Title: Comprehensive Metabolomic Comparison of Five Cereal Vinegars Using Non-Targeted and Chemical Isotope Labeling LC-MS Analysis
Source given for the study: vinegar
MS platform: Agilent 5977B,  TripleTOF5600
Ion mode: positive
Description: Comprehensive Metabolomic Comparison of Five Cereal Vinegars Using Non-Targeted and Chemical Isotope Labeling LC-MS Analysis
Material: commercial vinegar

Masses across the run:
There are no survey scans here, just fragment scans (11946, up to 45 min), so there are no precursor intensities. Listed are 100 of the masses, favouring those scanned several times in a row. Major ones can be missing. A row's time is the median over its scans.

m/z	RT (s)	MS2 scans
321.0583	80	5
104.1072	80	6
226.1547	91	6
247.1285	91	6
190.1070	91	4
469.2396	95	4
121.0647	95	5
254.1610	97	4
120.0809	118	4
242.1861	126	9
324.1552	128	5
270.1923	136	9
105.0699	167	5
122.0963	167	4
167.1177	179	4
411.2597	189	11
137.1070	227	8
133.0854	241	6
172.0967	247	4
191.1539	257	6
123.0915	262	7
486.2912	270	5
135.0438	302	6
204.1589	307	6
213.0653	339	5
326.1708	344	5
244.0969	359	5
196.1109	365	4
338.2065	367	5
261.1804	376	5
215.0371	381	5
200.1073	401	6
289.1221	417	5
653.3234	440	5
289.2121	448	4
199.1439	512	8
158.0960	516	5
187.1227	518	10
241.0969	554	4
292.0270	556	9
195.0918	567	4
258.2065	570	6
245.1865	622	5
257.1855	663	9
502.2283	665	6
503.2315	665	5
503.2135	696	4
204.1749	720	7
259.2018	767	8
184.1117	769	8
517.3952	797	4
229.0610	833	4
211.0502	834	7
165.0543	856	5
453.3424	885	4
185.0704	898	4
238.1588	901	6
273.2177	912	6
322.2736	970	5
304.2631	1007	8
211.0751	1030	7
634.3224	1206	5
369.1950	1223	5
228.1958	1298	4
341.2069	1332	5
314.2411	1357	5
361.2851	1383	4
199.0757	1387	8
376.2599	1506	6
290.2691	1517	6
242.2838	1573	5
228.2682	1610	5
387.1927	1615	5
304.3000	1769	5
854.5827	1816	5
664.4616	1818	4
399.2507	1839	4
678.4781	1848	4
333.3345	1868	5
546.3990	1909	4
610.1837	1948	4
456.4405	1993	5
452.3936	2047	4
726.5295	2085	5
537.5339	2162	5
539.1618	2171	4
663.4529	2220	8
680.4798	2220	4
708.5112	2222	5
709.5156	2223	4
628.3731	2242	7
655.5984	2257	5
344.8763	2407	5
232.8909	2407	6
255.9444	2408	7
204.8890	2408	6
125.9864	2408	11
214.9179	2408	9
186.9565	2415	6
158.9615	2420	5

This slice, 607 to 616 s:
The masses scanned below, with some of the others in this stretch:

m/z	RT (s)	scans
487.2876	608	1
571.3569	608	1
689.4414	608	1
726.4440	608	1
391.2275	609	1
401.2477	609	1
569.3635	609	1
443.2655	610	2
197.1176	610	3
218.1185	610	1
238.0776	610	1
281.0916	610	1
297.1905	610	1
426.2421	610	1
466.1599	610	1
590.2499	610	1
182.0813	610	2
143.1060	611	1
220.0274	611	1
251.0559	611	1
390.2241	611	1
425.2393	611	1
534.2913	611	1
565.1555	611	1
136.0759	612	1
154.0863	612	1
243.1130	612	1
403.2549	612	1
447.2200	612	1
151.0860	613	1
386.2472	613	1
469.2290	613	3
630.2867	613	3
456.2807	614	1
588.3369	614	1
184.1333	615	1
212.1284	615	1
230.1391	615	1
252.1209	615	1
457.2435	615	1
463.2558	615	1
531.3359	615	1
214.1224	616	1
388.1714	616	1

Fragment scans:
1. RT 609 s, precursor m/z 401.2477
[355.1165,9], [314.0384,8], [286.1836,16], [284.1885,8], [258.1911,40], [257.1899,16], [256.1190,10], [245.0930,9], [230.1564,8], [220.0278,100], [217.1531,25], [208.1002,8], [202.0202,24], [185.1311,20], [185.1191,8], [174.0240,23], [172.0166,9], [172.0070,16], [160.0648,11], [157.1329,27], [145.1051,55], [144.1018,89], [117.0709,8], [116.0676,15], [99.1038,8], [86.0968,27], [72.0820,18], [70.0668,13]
Tentative composition C19H34N3O6+. What was isolated is the M+1 isotope of that ion.

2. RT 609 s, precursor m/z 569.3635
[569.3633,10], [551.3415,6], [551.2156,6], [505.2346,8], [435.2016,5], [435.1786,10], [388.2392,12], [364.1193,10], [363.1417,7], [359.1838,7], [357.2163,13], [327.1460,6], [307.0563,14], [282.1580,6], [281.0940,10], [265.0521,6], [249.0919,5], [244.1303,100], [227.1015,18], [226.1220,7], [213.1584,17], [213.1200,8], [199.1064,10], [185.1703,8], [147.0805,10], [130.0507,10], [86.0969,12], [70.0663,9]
Tentative composition C27H49N6O7+.
Candidates for C27H48N6O7 [M+H]+, with the chance of each: CCC(C)C(NC(=O)C(NC(=O)C(N)CC(C)C)C(C)C)C(=O)N1CCCC1C(=O)NC(CCC(=O)O)C(N)=O (in silico) (11%); something else (89%)
Peak formulas, by exact mass: 70.0663 C4H8N+; 86.0969 C5H12N+; 130.0507 C5H8NO3+; 147.0805 C10H11O+; 213.1200 C5H17N4O5+; 244.1303 C10H18N3O4+; 249.0919 C17H13O2+; 281.0940 C16H13N2O3+; 327.1460 C16H23O7+; 359.1838 C16H27N2O7+; 388.2392 C22H32N2O4+•; 569.3633 C27H49N6O7+ precursor

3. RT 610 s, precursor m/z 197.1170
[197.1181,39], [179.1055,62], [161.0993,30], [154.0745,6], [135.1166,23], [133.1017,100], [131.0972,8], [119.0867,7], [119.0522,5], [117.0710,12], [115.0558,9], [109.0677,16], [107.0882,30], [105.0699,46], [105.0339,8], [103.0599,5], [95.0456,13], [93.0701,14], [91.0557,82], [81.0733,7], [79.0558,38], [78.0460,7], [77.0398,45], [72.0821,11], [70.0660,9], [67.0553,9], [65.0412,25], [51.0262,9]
The ion is C11H17O3+. This scan alone may not settle the call.

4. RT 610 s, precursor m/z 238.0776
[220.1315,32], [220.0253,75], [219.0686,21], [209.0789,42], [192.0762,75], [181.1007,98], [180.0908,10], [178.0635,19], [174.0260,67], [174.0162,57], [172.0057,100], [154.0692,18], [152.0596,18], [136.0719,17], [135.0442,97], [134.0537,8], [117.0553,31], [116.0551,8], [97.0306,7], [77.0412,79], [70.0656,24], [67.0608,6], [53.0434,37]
No formula scored well. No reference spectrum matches.

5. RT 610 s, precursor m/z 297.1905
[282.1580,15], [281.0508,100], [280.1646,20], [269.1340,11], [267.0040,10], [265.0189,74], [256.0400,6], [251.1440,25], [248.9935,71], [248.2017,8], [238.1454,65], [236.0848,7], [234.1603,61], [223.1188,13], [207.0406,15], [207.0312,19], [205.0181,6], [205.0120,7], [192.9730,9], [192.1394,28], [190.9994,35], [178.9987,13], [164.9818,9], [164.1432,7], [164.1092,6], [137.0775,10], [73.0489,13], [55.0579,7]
Precursor loses NH3 to 280.1646. No formula scored well. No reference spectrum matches.

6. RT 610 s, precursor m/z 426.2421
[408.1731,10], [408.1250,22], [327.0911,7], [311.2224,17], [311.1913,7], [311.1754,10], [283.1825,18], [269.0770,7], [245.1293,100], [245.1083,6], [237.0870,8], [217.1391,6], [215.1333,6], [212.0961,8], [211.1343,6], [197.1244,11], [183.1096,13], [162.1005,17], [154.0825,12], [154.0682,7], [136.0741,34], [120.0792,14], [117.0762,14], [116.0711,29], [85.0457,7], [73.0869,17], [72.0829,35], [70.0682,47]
C20H33N4O6+; most likely C20H32N4O6 as [M+H]+. No structure assigned. What was isolated is the M+1 isotope of that ion.

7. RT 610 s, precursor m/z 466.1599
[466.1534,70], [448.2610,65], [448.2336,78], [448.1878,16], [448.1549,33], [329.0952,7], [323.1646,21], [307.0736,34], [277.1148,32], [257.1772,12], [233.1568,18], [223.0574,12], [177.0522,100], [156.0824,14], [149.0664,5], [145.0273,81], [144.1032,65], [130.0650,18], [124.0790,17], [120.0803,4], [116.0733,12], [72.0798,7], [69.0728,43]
Small ions: 144.1032 C7H14NO2+, 130.0650 C9H8N+, 72.0798 C4H10N+. No formula scored well. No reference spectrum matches.

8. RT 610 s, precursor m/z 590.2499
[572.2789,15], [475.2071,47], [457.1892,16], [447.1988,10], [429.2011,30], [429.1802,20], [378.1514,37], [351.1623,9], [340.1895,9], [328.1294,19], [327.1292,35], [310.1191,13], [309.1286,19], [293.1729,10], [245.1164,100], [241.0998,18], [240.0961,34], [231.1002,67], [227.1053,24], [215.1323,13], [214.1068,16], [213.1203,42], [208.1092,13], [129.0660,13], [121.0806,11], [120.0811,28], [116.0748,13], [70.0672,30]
Small ions: 129.0660 C5H9N2O2+, 120.0811 C8H10N+. No formula scored well. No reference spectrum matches.

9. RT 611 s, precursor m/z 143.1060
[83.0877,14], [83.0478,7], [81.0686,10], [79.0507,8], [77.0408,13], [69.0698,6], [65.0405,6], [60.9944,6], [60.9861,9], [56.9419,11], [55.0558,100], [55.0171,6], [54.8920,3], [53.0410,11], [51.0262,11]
The ion is C8H15O2+. This scan alone may not settle the call. Much of the strong signal is not assigned to this ion.

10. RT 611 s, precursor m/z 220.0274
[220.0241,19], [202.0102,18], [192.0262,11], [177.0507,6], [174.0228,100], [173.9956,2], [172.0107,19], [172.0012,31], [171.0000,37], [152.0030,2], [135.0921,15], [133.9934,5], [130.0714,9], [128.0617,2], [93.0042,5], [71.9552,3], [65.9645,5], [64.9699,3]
Precursor loses CH2O2 to 174.0228. No formula scored well. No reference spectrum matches.

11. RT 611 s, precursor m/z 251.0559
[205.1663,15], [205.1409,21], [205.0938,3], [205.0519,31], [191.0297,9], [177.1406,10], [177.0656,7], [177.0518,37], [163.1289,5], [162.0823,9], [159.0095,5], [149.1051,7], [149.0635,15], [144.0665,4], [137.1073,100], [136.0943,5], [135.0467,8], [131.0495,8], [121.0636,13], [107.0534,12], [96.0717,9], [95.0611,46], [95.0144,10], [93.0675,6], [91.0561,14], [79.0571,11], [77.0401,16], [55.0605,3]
Precursor loses CH2O2 to 205.0519. Small ions: 95.0611 C5H7N2+. No formula scored well. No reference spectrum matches.

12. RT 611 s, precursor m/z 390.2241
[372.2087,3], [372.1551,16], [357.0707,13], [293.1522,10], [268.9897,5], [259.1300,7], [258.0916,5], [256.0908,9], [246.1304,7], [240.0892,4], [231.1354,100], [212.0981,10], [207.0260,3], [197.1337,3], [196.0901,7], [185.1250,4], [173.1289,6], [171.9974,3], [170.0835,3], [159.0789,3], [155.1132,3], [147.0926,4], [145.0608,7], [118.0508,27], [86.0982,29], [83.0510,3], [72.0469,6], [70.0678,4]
Tentative composition C17H32N3O7+. This scan alone may not settle the call.
Peak formulas, by exact mass: 118.0508 C4H8NO3+; 145.0608 C5H9N2O3+; 173.1289 C8H17N2O2+; 231.1354 C10H19N2O4+; 259.1300 C11H19N2O5+; 293.1522 C15H21N2O4+

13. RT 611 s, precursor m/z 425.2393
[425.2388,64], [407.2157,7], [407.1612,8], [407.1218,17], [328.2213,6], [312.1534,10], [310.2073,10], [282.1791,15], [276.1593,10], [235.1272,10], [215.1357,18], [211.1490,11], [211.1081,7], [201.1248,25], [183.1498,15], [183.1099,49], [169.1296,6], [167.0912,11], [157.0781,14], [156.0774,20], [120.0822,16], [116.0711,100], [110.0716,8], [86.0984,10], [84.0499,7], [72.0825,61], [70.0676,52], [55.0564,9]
C20H33N4O6+; most likely C20H32N4O6 as [M+H]+. No structure assigned.
Peak formulas, by exact mass: 110.0716 C5H8N3+; 116.0711 C5H10NO2+; 120.0822 C8H10N+; 156.0774 C6H10N3O2+; 167.0912 C6H15O5+; 183.1099 C4H15N4O4+; 183.1498 C10H19N2O+; 201.1248 C9H17N2O3+; 211.1081 C10H15N2O3+; 211.1490 C16H19+; 276.1593 C16H22NO3+; 425.2388 C20H33N4O6+ precursor

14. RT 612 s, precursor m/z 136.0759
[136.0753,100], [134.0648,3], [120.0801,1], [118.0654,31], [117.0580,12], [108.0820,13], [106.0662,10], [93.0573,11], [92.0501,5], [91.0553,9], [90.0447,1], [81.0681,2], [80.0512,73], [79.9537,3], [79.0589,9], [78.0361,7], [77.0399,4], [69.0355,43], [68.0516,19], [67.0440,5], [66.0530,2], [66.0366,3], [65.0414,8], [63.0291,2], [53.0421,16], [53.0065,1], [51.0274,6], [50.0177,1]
The ion is C8H10NO+. Possibly formed in the source.

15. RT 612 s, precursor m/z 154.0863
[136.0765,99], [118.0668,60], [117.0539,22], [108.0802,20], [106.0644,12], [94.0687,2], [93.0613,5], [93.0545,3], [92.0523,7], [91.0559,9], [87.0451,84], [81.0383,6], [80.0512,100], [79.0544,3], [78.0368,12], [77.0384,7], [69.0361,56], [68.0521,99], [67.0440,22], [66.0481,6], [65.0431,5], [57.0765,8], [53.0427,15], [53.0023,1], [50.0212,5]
The ion is C8H12NO2+. This scan alone may not settle the call. Much of the strong signal is not assigned to this ion.

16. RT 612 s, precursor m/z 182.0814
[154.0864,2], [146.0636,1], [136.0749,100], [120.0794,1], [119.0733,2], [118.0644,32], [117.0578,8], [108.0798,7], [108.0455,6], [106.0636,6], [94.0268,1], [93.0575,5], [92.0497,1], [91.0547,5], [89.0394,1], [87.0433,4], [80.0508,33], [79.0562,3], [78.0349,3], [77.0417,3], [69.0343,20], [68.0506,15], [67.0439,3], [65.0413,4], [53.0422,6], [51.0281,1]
C9H12NO3+; most likely C9H11NO3 as [M+H]+. No structure assigned.
Candidates for C9H11NO3 [M+H]+, with the chance of each: 4-(2-Formyl-1H-pyrrol-1-yl)butanoic acid, O=Cc1cccn1CCCC(=O)O (8%); 4-(3-formylpyrrol-1-yl)butanoic acid, O=Cc1ccn(CCCC(=O)O)c1 (3%); something else (89%)
Peak formulas, by exact mass: 68.0506 C4H6N+; 69.0343 C4H5O+; 80.0508 C5H6N+; 91.0547 C7H7+ (loss of C2H5NO3); 108.0455 C6H6NO+ (loss of C3H6O2); 118.0644 C8H8N+ (loss of CH2O2 + H2O); 136.0749 C8H10NO+ (loss of CH2O2)

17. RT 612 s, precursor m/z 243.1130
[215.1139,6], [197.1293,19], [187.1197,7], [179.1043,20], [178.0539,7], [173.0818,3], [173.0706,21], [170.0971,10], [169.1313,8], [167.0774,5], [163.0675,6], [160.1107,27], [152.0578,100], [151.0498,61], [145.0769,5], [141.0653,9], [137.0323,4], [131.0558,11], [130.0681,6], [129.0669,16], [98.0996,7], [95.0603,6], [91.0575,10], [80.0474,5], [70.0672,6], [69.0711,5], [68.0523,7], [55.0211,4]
Tentative composition C14H15N2O2+. This ion alone may not settle the call.
Peak formulas, by exact mass: 69.0711 C5H9+; 95.0603 C5H7N2+; 129.0669 C5H9N2O2+; 141.0653 C6H9N2O2+; 145.0769 C9H9N2+ (loss of C5H6O2); 151.0498 C7H7N2O2+ (loss of C7H8); 152.0578 C7H8N2O2+•; 170.0971 C12H12N+ (loss of C2H3NO2); 173.0706 C10H9N2O+ (loss of C4H6O)

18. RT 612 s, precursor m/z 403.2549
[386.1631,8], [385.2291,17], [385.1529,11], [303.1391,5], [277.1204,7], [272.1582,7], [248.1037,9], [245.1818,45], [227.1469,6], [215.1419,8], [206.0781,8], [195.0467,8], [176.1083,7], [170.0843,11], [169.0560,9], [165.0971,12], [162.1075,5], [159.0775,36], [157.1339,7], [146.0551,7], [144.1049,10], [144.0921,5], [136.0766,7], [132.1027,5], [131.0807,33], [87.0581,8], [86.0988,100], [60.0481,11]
Tentative composition C18H35N4O6+.

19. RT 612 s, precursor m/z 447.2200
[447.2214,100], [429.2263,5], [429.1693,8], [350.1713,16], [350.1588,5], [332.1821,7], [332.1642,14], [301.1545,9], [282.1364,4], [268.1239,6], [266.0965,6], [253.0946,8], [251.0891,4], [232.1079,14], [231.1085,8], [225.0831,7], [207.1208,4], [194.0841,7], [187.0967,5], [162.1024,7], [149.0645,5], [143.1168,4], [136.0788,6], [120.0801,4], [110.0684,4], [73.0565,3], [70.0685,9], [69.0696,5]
Appears at about the same time as scan 13, and the two masses fit one molecule, C20H32N4O6, as [M+H]+ there and [M+Na]+ here. The ion is then C20H32N4NaO6+.
Peak formulas, by exact mass: 69.0696 C5H9+; 110.0684 C3H9N3Na+; 120.0801 C8H10N+; 162.1024 C9H12N3+; 194.0841 C13H10N2+•; 207.1208 C8H16N4NaO+; 225.0831 C5H13N4O6+; 251.0891 C11H16NaO5+; 447.2214 C20H32N4NaO6+ precursor

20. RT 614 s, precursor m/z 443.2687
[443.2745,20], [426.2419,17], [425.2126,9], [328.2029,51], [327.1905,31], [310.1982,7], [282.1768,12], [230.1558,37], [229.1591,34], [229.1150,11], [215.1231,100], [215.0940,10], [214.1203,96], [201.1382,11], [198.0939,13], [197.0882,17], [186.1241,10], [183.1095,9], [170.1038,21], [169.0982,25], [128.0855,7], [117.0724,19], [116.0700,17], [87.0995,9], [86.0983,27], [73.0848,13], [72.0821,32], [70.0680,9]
Precursor loses NH3 to 426.2419. Small ions: 116.0700 C5H10NO2+. Ranked ion formulas (unconfirmed): C21H39N4O4S+ 0.25. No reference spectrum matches.

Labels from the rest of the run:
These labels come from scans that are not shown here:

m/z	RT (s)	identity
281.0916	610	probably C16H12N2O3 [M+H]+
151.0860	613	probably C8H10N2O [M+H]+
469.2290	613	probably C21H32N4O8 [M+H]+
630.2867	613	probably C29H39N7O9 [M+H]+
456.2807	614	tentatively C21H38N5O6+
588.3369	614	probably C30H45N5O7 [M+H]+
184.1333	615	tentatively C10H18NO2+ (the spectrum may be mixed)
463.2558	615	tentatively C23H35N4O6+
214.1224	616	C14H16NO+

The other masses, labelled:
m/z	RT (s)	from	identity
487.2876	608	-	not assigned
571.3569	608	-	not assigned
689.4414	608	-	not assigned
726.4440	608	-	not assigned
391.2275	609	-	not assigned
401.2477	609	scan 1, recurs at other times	perhaps an isotope peak of C19H34N3O6+ (perhaps background, or a peak's tail)
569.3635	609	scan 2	tentatively C27H49N6O7+
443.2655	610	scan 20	not assigned
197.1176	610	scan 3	probably C11H17O3+
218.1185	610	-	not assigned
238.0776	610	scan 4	not assigned
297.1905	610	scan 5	not assigned
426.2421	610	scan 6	perhaps an isotope peak of C20H33N4O6+
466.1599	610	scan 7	not assigned
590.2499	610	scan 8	not assigned
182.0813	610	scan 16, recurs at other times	probably C9H11NO3 [M+H]+ (perhaps background, or a peak's tail)
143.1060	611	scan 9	probably C8H15O2+ (the spectrum may be mixed)
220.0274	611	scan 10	not assigned
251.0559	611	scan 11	not assigned
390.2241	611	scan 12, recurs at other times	tentatively C17H32N3O7+ (perhaps background, or a peak's tail)
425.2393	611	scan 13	probably C20H32N4O6 [M+H]+
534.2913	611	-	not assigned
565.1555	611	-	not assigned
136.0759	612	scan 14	probably C8H10NO+
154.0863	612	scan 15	probably C8H12NO2+ (the spectrum may be mixed)
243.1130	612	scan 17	tentatively C14H15N2O2+
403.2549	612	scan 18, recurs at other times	tentatively C18H35N4O6+ (perhaps background, or a peak's tail)
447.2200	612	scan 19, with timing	probably [M+Na]+ of the molecule that gives 425.2393 (C20H32N4O6)
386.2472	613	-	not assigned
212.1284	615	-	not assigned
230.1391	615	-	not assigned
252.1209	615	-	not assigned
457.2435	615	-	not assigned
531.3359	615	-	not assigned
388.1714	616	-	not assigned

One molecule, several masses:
- At 611 s, 2 masses probably come from one molecule, C20H32N4O6: 425.2393 [M+H]+ and 447.2200 [M+Na]+.